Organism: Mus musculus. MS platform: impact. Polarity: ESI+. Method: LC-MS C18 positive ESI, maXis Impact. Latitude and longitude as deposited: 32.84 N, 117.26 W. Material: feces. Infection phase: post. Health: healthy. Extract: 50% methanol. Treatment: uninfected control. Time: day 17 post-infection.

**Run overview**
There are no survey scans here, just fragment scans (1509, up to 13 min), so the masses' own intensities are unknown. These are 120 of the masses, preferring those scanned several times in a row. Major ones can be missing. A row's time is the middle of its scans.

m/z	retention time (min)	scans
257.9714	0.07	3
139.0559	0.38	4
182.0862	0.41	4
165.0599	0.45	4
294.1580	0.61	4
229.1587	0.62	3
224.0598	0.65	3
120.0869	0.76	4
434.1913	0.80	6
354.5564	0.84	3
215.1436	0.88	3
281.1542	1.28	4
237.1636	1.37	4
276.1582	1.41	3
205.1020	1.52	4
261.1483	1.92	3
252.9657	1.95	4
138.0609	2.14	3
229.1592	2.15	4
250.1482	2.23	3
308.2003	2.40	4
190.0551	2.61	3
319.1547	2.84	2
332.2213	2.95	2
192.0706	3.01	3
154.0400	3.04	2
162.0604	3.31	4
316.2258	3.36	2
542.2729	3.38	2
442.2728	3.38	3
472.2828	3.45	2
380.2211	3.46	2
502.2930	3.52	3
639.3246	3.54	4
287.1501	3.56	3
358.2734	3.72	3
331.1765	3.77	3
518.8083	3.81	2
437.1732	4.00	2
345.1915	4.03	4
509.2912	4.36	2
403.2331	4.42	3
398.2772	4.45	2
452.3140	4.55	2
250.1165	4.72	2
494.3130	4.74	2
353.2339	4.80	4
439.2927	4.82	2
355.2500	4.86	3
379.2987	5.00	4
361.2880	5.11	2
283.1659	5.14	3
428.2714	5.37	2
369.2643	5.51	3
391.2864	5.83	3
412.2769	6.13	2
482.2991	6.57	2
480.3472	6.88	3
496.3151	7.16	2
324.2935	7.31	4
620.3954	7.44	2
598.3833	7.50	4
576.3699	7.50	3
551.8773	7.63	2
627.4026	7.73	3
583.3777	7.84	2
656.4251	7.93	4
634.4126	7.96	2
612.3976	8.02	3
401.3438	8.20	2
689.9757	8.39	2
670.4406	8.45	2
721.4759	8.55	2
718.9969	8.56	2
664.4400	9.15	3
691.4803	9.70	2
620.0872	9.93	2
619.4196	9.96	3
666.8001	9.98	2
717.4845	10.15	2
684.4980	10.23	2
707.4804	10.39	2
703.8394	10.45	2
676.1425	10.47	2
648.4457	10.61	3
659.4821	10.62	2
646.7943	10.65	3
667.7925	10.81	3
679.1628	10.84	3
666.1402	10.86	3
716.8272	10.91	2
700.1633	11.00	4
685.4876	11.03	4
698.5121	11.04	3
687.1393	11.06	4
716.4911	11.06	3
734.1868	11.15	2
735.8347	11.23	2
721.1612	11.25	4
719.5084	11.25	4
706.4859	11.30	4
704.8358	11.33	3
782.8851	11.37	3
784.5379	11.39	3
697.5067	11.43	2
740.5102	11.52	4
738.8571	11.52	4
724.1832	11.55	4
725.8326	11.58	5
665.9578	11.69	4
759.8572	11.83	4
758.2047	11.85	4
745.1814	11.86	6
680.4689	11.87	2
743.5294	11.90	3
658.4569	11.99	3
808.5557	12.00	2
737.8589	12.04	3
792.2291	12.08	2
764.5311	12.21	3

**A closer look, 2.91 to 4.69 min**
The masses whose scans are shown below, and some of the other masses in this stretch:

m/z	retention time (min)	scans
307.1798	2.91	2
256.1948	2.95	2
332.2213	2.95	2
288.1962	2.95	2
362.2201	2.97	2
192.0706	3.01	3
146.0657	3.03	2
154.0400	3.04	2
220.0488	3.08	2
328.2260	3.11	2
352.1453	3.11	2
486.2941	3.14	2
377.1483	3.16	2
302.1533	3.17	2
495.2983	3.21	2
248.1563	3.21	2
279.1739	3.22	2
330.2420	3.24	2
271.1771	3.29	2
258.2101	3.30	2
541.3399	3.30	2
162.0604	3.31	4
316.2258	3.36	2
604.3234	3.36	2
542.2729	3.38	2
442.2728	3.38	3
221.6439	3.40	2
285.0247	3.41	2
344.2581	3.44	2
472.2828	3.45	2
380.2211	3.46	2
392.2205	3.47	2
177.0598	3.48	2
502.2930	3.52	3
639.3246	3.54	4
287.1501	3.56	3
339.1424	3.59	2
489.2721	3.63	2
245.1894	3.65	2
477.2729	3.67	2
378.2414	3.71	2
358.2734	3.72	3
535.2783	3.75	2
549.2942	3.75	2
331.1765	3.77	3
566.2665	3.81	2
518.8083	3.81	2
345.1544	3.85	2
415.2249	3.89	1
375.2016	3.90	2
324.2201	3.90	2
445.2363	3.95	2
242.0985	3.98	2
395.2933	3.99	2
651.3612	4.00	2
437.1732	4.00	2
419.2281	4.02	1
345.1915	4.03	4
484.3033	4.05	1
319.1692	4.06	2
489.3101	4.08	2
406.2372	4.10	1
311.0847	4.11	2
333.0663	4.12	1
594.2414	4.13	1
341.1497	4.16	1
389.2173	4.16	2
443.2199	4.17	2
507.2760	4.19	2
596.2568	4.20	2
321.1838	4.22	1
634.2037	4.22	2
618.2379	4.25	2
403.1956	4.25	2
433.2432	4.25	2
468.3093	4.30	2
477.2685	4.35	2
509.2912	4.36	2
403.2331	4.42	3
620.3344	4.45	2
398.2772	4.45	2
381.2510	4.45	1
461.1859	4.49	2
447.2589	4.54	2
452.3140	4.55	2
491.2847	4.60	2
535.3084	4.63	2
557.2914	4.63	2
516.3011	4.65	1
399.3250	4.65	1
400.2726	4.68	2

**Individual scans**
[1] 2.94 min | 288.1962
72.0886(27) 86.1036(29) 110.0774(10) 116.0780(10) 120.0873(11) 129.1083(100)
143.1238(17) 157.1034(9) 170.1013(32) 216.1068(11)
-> C13H26N3O4+; most likely C13H25N3O4 as [M+H]+. No structure assigned. Some main peaks are unassigned, so the spectrum may be mixed.

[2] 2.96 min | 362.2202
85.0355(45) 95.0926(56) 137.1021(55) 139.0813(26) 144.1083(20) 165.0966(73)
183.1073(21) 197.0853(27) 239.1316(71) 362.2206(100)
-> Ion formula probably C17H32NO7+. Some main peaks are unassigned, so the spectrum may be mixed.

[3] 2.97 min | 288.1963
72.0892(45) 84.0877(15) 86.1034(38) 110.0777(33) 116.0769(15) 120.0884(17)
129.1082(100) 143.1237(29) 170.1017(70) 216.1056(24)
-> C13H26N3O4+; most likely C13H25N3O4 as [M+H]+. No structure assigned. Some main peaks are unassigned, so the spectrum may be mixed.

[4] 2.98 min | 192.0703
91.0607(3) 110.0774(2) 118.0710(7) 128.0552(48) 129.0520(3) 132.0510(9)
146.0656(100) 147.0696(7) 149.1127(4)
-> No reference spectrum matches. No confident formula. Precursor loses CH2O2 to 146.0656, CH2O2 + H2O to 128.0552.

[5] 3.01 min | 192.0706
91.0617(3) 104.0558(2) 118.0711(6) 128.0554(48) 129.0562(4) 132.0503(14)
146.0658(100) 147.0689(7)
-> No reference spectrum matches. No confident formula. Precursor loses CH2O2 to 146.0658, C2H4O2 to 132.0503, CH2O2 + H2O to 128.0554.

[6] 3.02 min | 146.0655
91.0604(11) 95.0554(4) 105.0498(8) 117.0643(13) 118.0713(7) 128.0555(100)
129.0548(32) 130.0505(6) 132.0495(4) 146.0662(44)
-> Ion formula probably C6H12NOS+. A better scan would help confirm this.

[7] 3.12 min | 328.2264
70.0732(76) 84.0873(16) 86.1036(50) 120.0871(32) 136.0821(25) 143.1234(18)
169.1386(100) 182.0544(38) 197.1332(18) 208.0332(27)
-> Ion formula probably C16H30N3O4+. A better scan would help confirm this. Some main peaks are unassigned, so the spectrum may be mixed.

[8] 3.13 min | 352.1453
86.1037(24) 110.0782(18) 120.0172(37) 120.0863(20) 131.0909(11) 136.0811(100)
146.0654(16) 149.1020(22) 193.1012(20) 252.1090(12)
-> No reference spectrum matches. No confident formula.

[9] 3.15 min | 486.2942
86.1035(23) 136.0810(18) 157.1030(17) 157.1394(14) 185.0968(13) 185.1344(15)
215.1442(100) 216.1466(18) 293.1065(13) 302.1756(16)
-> C22H40N5O7+; most likely C22H39N5O7 as [M+H]+. No structure assigned. A better scan would help confirm this.
Assigned peaks:
  m/z 302.1756 C13H24N3O5+
  m/z 215.1442 C15H19O+
  m/z 185.1344 C14H17+
  m/z 185.0968 C13H13O+
  m/z 157.1030 C12H13+
Ranked candidates for C22H39N5O7 [M+H]+:
  0.08 CC(C)CC(N)C(=O)NC(C)C(=O)NC(CO)C(=O)N1CCCC1C(=O)NC(C(=O)O)C(C)C (in silico)
  0.03 CC(C)CC(NC(=O)C(C)N)C(=O)NC(CO)C(=O)N1CCCC1C(=O)NC(C(=O)O)C(C)C (in silico)
  0.89 none of these

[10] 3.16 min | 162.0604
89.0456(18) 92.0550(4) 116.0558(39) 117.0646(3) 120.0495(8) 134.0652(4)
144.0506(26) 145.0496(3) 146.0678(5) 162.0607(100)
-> Ion formula probably C6H12NO2S+. A better scan would help confirm this.

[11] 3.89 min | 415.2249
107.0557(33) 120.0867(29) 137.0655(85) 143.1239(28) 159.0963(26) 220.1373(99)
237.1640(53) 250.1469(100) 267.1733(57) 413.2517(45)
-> C23H31N2O5+; most likely C23H30N2O5 as [M+H]+. No structure assigned. Some main peaks are unassigned, so the spectrum may be mixed.

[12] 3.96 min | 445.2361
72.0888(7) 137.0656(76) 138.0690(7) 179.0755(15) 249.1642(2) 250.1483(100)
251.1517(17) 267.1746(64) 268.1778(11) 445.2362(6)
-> [M+H]+ of C24H32N2O6; best candidate, uncertain: JBIR-94, COc1cc(CCC(=O)NCCCCNC(=O)CCc2ccc(O)c(OC)c2)ccc1O.
Assigned peaks:
  m/z 445.2362 precursor
  m/z 267.1746 C19H23O+
Ranked candidates for C24H32N2O6 [M+H]+:
  0.67 JBIR-94, COc1cc(CCC(=O)NCCCCNC(=O)CCc2ccc(O)c(OC)c2)ccc1O
  0.33 none of these

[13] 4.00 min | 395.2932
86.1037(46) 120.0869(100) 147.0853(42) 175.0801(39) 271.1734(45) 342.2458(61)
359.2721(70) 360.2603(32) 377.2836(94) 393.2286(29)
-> C22H39N2O4+; most likely C22H38N2O4 as [M+H]+. No structure assigned. Some main peaks are unassigned, so the spectrum may be mixed.

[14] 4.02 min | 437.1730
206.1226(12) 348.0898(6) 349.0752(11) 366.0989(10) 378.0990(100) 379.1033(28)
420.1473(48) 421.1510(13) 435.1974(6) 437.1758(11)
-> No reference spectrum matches. Ranked ion formulas (unconfirmed): C16H29N4O8S+ 0.23. Precursor loses NH3 to 420.1473, C3H9N to 378.0990.

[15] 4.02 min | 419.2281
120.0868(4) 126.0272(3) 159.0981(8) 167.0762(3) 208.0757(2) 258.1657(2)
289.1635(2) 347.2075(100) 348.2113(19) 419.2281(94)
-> C18H36NaO9+; most likely C18H36O9 as [M+Na]+. No structure assigned. Class: Carboxylic acids and derivatives.
Ranked candidates for C18H36O9 [M+Na]+:
  0.06 CCCOCCOCCOCCOCCOCCOCCOCCC(=O)O
  0.04 O=C(O)CCOCCCOCCCOCCCOCCCOCC(O)CO (in silico)
  0.04 CC(C)OCCOCCOCCOCCOCCOCCOCCC(=O)O
  0.03 COCCOCCOCCOCCOCCCOCCCOCCC(=O)O (in silico)
  0.83 none of these

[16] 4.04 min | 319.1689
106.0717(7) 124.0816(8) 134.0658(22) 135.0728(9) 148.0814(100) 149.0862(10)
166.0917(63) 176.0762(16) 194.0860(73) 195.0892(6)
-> Ion formula probably C17H23N2O4+. A better scan would help confirm this. Some main peaks are unassigned, so the spectrum may be mixed.

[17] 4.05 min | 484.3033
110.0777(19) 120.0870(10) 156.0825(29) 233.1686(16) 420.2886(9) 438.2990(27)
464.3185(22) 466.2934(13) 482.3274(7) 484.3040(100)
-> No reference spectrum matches. No confident formula. Precursor loses H2O to 466.2934, CH2O2 to 438.2990, CH2O2 + H2O to 420.2886. By mass alone: 156.0825 C11H10N+.

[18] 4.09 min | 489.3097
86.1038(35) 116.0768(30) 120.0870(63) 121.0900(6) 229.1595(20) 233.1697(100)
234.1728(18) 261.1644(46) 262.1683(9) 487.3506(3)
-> C26H41N4O5+; most likely C26H40N4O5 as [M+H]+. No structure assigned. Some main peaks are unassigned, so the spectrum may be mixed.

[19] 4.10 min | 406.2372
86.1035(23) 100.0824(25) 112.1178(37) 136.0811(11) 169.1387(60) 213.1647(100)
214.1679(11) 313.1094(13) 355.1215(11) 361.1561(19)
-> Ion formula probably C21H32N3O5+. A better scan would help confirm this. Some main peaks are unassigned, so the spectrum may be mixed.

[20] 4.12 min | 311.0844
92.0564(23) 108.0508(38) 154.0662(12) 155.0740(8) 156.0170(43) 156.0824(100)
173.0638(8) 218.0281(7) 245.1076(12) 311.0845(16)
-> [M+H]+ of C12H14N4O4S, probably Sulfadimethoxine, COc1cc(NS(=O)(=O)c2ccc(N)cc2)nc(OC)n1. Class: Benzene and substituted derivatives.
Assigned peaks:
  m/z 311.0845 precursor
  m/z 218.0281 C11H8NO2S+
  m/z 173.0638 C8H13O2S+
  m/z 156.0824 C11H10N+
Ranked candidates for C12H14N4O4S [M+H]+:
  0.80 Sulfadimethoxine, COc1cc(NS(=O)(=O)c2ccc(N)cc2)nc(OC)n1
  0.08 Sulfadoxine, COc1ncnc(NS(=O)(=O)c2ccc(N)cc2)c1OC
  0.07 sulphamoprine, COc1cc(OC)nc(NS(=O)(=O)c2ccc(N)cc2)n1
  0.05 none of these

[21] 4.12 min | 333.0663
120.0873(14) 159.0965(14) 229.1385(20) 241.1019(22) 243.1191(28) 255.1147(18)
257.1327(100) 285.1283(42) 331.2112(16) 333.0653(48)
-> Comes out with scan 20, and together they fit one molecule, C12H14N4O4S, as [M+H]+ there and [M+Na]+ here. The ion is then C12H14N4NaO4S+.

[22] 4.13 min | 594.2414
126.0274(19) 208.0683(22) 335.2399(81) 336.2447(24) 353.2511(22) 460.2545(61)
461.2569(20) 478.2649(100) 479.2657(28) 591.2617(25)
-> C26H44NO10S2+; most likely C26H43NO10S2 as [M+H]+. No structure assigned. Class: Steroids and steroid derivatives.
Ranked candidates for C26H43NO10S2 [M+H]+:
  0.04 CC(CCC(=O)NCCS(=O)(=O)O)C1CCC2C3C(=O)CC4CC(OS(=O)(=O)O)CCC4(C)C3CC(O)C12C (in silico)
  0.03 CC(CCC(=O)NCCS(=O)(=O)O)C1CCC2C3C(OS(=O)(=O)O)CC4CC(=O)CCC4(C)C3CC(O)C12C (in silico)
  0.03 CC(CCC(=O)NCCS(=O)(=O)O)C1CCC2C3C(O)CC4CC(=O)CCC4(C)C3CC(OS(=O)(=O)O)C12C (in silico)
  0.90 none of these

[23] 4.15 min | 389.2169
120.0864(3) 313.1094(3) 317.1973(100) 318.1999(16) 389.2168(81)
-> C17H34NaO8+; most likely C17H34O8 as [M+Na]+. No structure assigned. A better scan would help confirm this.
Ranked candidates for C17H34O8 [M+Na]+:
  0.23 CCCCOCCOCCOCCOCCOCCOCCC(=O)O
  0.77 none of these

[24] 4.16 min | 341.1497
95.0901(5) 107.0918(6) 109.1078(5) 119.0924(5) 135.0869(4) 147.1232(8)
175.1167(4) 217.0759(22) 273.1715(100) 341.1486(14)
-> Ion formula C17H22N2NaO4+; adduct and structure open. This ion alone may not settle the call. Some main peaks are unassigned, so the spectrum may be mixed.

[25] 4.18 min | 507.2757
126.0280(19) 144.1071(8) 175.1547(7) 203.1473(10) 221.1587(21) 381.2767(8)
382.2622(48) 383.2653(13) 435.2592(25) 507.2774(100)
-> Ion formula probably C23H43N2O8S+.
Assigned peaks:
  m/z 507.2774 precursor
  m/z 435.2592 C20H39N2O6S+
  m/z 381.2767 C21H37N2O4+
  m/z 221.1587 C11H25O2S+
  m/z 203.1473 C11H23OS+

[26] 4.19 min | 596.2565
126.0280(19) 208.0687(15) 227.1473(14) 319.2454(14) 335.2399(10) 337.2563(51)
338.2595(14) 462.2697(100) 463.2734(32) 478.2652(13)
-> Tentatively 3-Sulfocholyltaurine, CC(CCC(=O)NCCS(=O)(=O)O)C1CCC2C3C(O)CC4CC(OS(=O)(=O)O)CCC4(C)C3CC(O)C12C or a related isomer (C26H45NO10S2, [M+H]+).
Assigned peaks:
  m/z 227.1473 C13H23OS+
Ranked candidates for C26H45NO10S2 [M+H]+:
  0.40 3-Sulfocholyltaurine, CC(CCC(=O)NCCS(=O)(=O)O)C1CCC2C3C(O)CC4CC(OS(=O)(=O)O)CCC4(C)C3CC(O)C12C
  0.13 CC(CCC(=O)NCCS(=O)(=O)O)C1CCC2C3C(OS(=O)(=O)O)CC4CC(O)CCC4(C)C3CC(O)C12C
  0.06 CC(CCC(=O)NCCS(=O)(=O)O)C1CCC2C3C(OS(=O)(=O)O)C(O)C4CC(O)CCC4(C)C3CCC12C
  0.41 none of these

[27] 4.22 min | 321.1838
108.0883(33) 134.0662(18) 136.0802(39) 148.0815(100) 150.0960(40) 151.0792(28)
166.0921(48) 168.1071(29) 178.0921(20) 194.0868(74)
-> Ion formula probably C17H25N2O4+. This spectrum alone may not be enough to confirm it. Some main peaks are unassigned, so the spectrum may be mixed.

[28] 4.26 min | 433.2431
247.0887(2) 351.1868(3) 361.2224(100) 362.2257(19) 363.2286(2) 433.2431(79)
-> C19H38NaO9+; most likely C19H38O9 as [M+Na]+. No structure assigned.
Ranked candidates for C19H38O9 [M+Na]+:
  0.23 CCCCOCCOCCOCCOCCOCCOCCOCCC(=O)O
  0.77 none of these

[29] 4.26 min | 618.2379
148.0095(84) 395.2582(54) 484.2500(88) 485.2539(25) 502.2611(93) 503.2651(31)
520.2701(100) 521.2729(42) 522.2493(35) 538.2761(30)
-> Elutes with scan 26, and together they fit one molecule, C26H45NO10S2, as [M+H]+ there and [M+Na]+ here. So this ion is probably C26H45NNaO10S2+.

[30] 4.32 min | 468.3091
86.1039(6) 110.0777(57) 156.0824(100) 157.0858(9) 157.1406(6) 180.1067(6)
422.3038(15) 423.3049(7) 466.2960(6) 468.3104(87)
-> C24H42N3O6+; most likely C24H41N3O6 as [M+H]+. No structure assigned. A better scan would help confirm this.
Assigned peaks:
  m/z 468.3104 precursor
  m/z 422.3038 C23H40N3O4+
  m/z 156.0824 C11H10N+

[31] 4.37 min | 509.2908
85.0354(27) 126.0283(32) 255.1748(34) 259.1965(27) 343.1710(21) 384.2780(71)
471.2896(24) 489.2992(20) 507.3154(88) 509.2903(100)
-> C23H45N2O8S+; most likely C23H44N2O8S as [M+H]+. No structure assigned. A better scan would help confirm this.
Assigned peaks:
  m/z 509.2903 precursor
  m/z 384.2780 C21H38NO5+
  m/z 255.1748 C18H23O+
Ranked candidates for C23H44N2O8S [M+H]+:
  0.18 C[N+](C)(C)CC(CC(=O)[O-])OC(=O)CCCCCCCCCCCCC(=O)NCCS(=O)(=O)O (in silico)
  0.82 none of these

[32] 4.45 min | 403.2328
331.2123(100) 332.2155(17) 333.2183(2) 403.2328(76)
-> C18H36NaO8+; most likely C18H36O8 as [M+Na]+. No structure assigned.

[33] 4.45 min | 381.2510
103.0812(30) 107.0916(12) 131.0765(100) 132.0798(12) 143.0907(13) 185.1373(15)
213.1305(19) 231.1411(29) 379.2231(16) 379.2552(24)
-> Appears at about the same time as scan 32, and the two masses fit one molecule, C18H36O8, as [M+Na]+ there and [M+H]+ here. That would make the ion C18H37O8+.

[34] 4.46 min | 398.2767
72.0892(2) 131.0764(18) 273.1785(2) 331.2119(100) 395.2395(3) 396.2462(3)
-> Elutes with scan 32, and the two masses fit one molecule, C18H36O8, as [M+Na]+ there and [M+NH4]+ here. So this ion is probably C18H40NO8+.
Assigned peaks:
  m/z 331.2119 C17H31O6+

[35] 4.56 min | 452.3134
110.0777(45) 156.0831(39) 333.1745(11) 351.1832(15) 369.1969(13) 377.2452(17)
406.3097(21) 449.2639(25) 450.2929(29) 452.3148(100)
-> Ion formula C24H42N3O5+; adduct and structure open. A better scan would help confirm this.

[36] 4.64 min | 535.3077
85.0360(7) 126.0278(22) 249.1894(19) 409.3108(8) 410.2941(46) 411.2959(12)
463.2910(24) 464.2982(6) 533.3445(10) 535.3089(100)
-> Ion formula probably C25H47N2O8S+.
Assigned peaks:
  m/z 535.3089 precursor
  m/z 249.1894 C13H29O2S+
Ranked candidates for C25H46N2O8S [M+H]+:
  0.22 C[N+](C)(C)CC(CC(=O)[O-])OC(=O)CCCCCCCC=CCCCCCC(=O)NCCS(=O)(=O)O (in silico)
  0.78 none of these

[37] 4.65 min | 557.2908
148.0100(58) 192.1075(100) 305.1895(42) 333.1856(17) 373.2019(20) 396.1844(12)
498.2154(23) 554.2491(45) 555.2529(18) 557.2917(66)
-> Ion formula probably C25H46N2NaO8S+. This ion alone may not settle the call.
Assigned peaks:
  m/z 557.2917 precursor
  m/z 498.2154 C22H37NNaO8S+
  m/z 396.1844 C18H31NNaO5S+
  m/z 192.1075 C8H18NO2S+

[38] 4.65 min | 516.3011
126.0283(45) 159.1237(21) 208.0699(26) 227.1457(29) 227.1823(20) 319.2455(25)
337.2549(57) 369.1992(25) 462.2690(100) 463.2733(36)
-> Ion formula C26H46NO7S+; adduct and structure open.
Assigned peaks:
  m/z 462.2690 C26H40NO4S+
Ranked candidates for C26H45NO7S [M+H]+:
  0.05 CC(CCC(=O)NCCS(=O)(=O)O)C1CCC2C3(O)CCC4CC(O)CCC4(C)C3CC(O)C12C
  0.04 taurohyocholic acid, CC(CCC(=O)NCCS(=O)(=O)O)C1CCC2C3C(O)C(O)C4CC(O)CCC4(C)C3CCC12C
  0.04 Taurocholic acid, CC(CCC(=O)NCCS(=O)(=O)O)C1CCC2C3C(O)CC4CC(O)CCC4(C)C3CC(O)C12C
  0.87 none of these

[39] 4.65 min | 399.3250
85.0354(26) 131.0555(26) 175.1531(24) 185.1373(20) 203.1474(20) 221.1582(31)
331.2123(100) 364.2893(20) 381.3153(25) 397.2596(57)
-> Ion formula probably C22H43N2O4+. This ion alone may not settle the call. Some main peaks are unassigned, so the spectrum may be mixed.

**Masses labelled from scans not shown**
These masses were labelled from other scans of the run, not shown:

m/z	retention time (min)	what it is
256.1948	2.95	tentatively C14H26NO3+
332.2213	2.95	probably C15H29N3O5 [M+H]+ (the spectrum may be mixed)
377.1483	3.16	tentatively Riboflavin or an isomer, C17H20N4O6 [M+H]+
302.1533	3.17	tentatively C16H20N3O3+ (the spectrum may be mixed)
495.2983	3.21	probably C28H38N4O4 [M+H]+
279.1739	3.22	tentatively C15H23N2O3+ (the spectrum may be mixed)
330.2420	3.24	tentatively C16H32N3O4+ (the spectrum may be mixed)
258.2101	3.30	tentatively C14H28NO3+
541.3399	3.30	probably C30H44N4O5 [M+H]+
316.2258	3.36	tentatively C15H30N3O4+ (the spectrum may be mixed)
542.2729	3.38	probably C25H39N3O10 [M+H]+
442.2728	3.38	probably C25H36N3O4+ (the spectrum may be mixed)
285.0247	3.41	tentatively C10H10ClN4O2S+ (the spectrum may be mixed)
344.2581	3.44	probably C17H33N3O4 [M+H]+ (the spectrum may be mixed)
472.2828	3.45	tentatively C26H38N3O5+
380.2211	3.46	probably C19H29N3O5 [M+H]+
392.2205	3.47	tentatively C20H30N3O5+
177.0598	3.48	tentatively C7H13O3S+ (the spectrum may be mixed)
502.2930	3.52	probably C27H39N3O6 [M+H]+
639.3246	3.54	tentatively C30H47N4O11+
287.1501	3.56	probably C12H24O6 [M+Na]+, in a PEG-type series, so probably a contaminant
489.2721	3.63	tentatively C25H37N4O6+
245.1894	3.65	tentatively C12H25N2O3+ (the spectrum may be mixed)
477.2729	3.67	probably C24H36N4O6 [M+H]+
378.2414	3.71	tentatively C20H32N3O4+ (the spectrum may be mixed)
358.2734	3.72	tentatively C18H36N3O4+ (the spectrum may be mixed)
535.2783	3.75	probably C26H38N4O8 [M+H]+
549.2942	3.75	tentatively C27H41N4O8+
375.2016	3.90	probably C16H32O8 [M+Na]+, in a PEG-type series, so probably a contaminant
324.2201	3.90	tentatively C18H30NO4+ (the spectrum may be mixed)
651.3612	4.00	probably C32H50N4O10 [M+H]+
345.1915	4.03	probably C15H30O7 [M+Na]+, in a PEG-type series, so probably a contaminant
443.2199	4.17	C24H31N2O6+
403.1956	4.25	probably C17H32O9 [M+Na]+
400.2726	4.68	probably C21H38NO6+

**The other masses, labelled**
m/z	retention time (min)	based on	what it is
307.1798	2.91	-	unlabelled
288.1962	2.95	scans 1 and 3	probably C13H25N3O4 [M+H]+ (the spectrum may be mixed)
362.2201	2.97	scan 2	tentatively C17H32NO7+ (the spectrum may be mixed)
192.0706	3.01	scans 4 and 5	unlabelled
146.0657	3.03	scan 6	tentatively C6H12NOS+
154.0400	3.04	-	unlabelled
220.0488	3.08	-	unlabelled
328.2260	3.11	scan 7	tentatively C16H30N3O4+ (the spectrum may be mixed)
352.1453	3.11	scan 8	unlabelled
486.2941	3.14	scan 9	probably C22H39N5O7 [M+H]+
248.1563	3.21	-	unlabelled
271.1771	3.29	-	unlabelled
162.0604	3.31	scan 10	tentatively C6H12NO2S+
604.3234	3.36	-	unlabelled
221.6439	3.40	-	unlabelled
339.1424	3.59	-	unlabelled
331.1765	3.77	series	likely an ethoxylated polymer, in a series 44.026 Da apart in neutral mass
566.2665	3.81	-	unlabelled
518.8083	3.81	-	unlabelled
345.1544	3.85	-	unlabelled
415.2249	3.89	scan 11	probably C23H30N2O5 [M+H]+ (the spectrum may be mixed)
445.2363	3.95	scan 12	tentatively JBIR-94, C24H32N2O6 [M+H]+
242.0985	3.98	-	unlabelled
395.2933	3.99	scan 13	probably C22H38N2O4 [M+H]+ (the spectrum may be mixed)
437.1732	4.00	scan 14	unlabelled
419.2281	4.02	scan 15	probably C18H36O9 [M+Na]+, in a PEG-type series, so probably a contaminant
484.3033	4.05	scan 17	unlabelled
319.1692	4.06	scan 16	tentatively C17H23N2O4+ (the spectrum may be mixed)
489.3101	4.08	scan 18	probably C26H40N4O5 [M+H]+ (the spectrum may be mixed)
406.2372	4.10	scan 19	tentatively C21H32N3O5+ (the spectrum may be mixed)
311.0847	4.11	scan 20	likely Sulfadimethoxine, C12H14N4O4S [M+H]+, often an added standard
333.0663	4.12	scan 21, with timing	probably [M+Na]+ of the molecule that gives 311.0847 (likely Sulfadimethoxine), often an added standard
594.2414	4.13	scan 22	probably C26H43NO10S2 [M+H]+
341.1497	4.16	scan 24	probably C17H22N2NaO4+ (the spectrum may be mixed)
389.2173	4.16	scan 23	probably C17H34O8 [M+Na]+, in a PEG-type series, so probably a contaminant
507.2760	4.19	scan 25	tentatively C23H43N2O8S+
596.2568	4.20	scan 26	tentatively 3-Sulfocholyltaurine or an isomer, C26H45NO10S2 [M+H]+
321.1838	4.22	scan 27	tentatively C17H25N2O4+ (the spectrum may be mixed)
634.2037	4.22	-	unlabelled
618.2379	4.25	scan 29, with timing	probably [M+Na]+ of the molecule that gives 596.2568 (tentatively 3-Sulfocholyltaurine or an isomer)
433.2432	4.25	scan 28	probably C19H38O9 [M+Na]+, in a PEG-type series, so probably a contaminant
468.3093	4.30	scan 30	probably C24H41N3O6 [M+H]+
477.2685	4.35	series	likely an ethoxylated polymer, in a series 44.026 Da apart in neutral mass
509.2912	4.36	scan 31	probably C23H44N2O8S [M+H]+
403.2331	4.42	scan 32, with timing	probably [M+Na]+ of the molecule that gives 398.2772 (C18H36O8)
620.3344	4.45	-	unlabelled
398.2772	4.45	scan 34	probably C18H36O8 [M+NH4]+
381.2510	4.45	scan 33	tentatively C18H37O8+ (the spectrum may be mixed)
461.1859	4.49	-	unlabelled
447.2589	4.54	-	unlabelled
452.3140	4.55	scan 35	probably C24H42N3O5+
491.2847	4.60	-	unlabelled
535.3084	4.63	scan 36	tentatively C25H47N2O8S+
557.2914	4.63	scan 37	tentatively C25H46N2NaO8S+
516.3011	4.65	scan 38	C26H46NO7S+
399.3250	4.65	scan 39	tentatively C22H43N2O4+ (the spectrum may be mixed)

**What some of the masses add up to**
- At 4.11 min, 2 masses probably come from one molecule, likely Sulfadimethoxine (C12H14N4O4S), often an added standard: 311.0847 [M+H]+ and 333.0663 [M+Na]+.
- At 4.20 min, 2 masses probably come from one molecule, tentatively 3-Sulfocholyltaurine or an isomer (C26H45NO10S2): 596.2568 [M+H]+ and 618.2379 [M+Na]+.
- At 4.45 min, 2 masses probably come from one molecule, C18H36O8: 398.2772 [M+NH4]+ and 403.2331 [M+Na]+.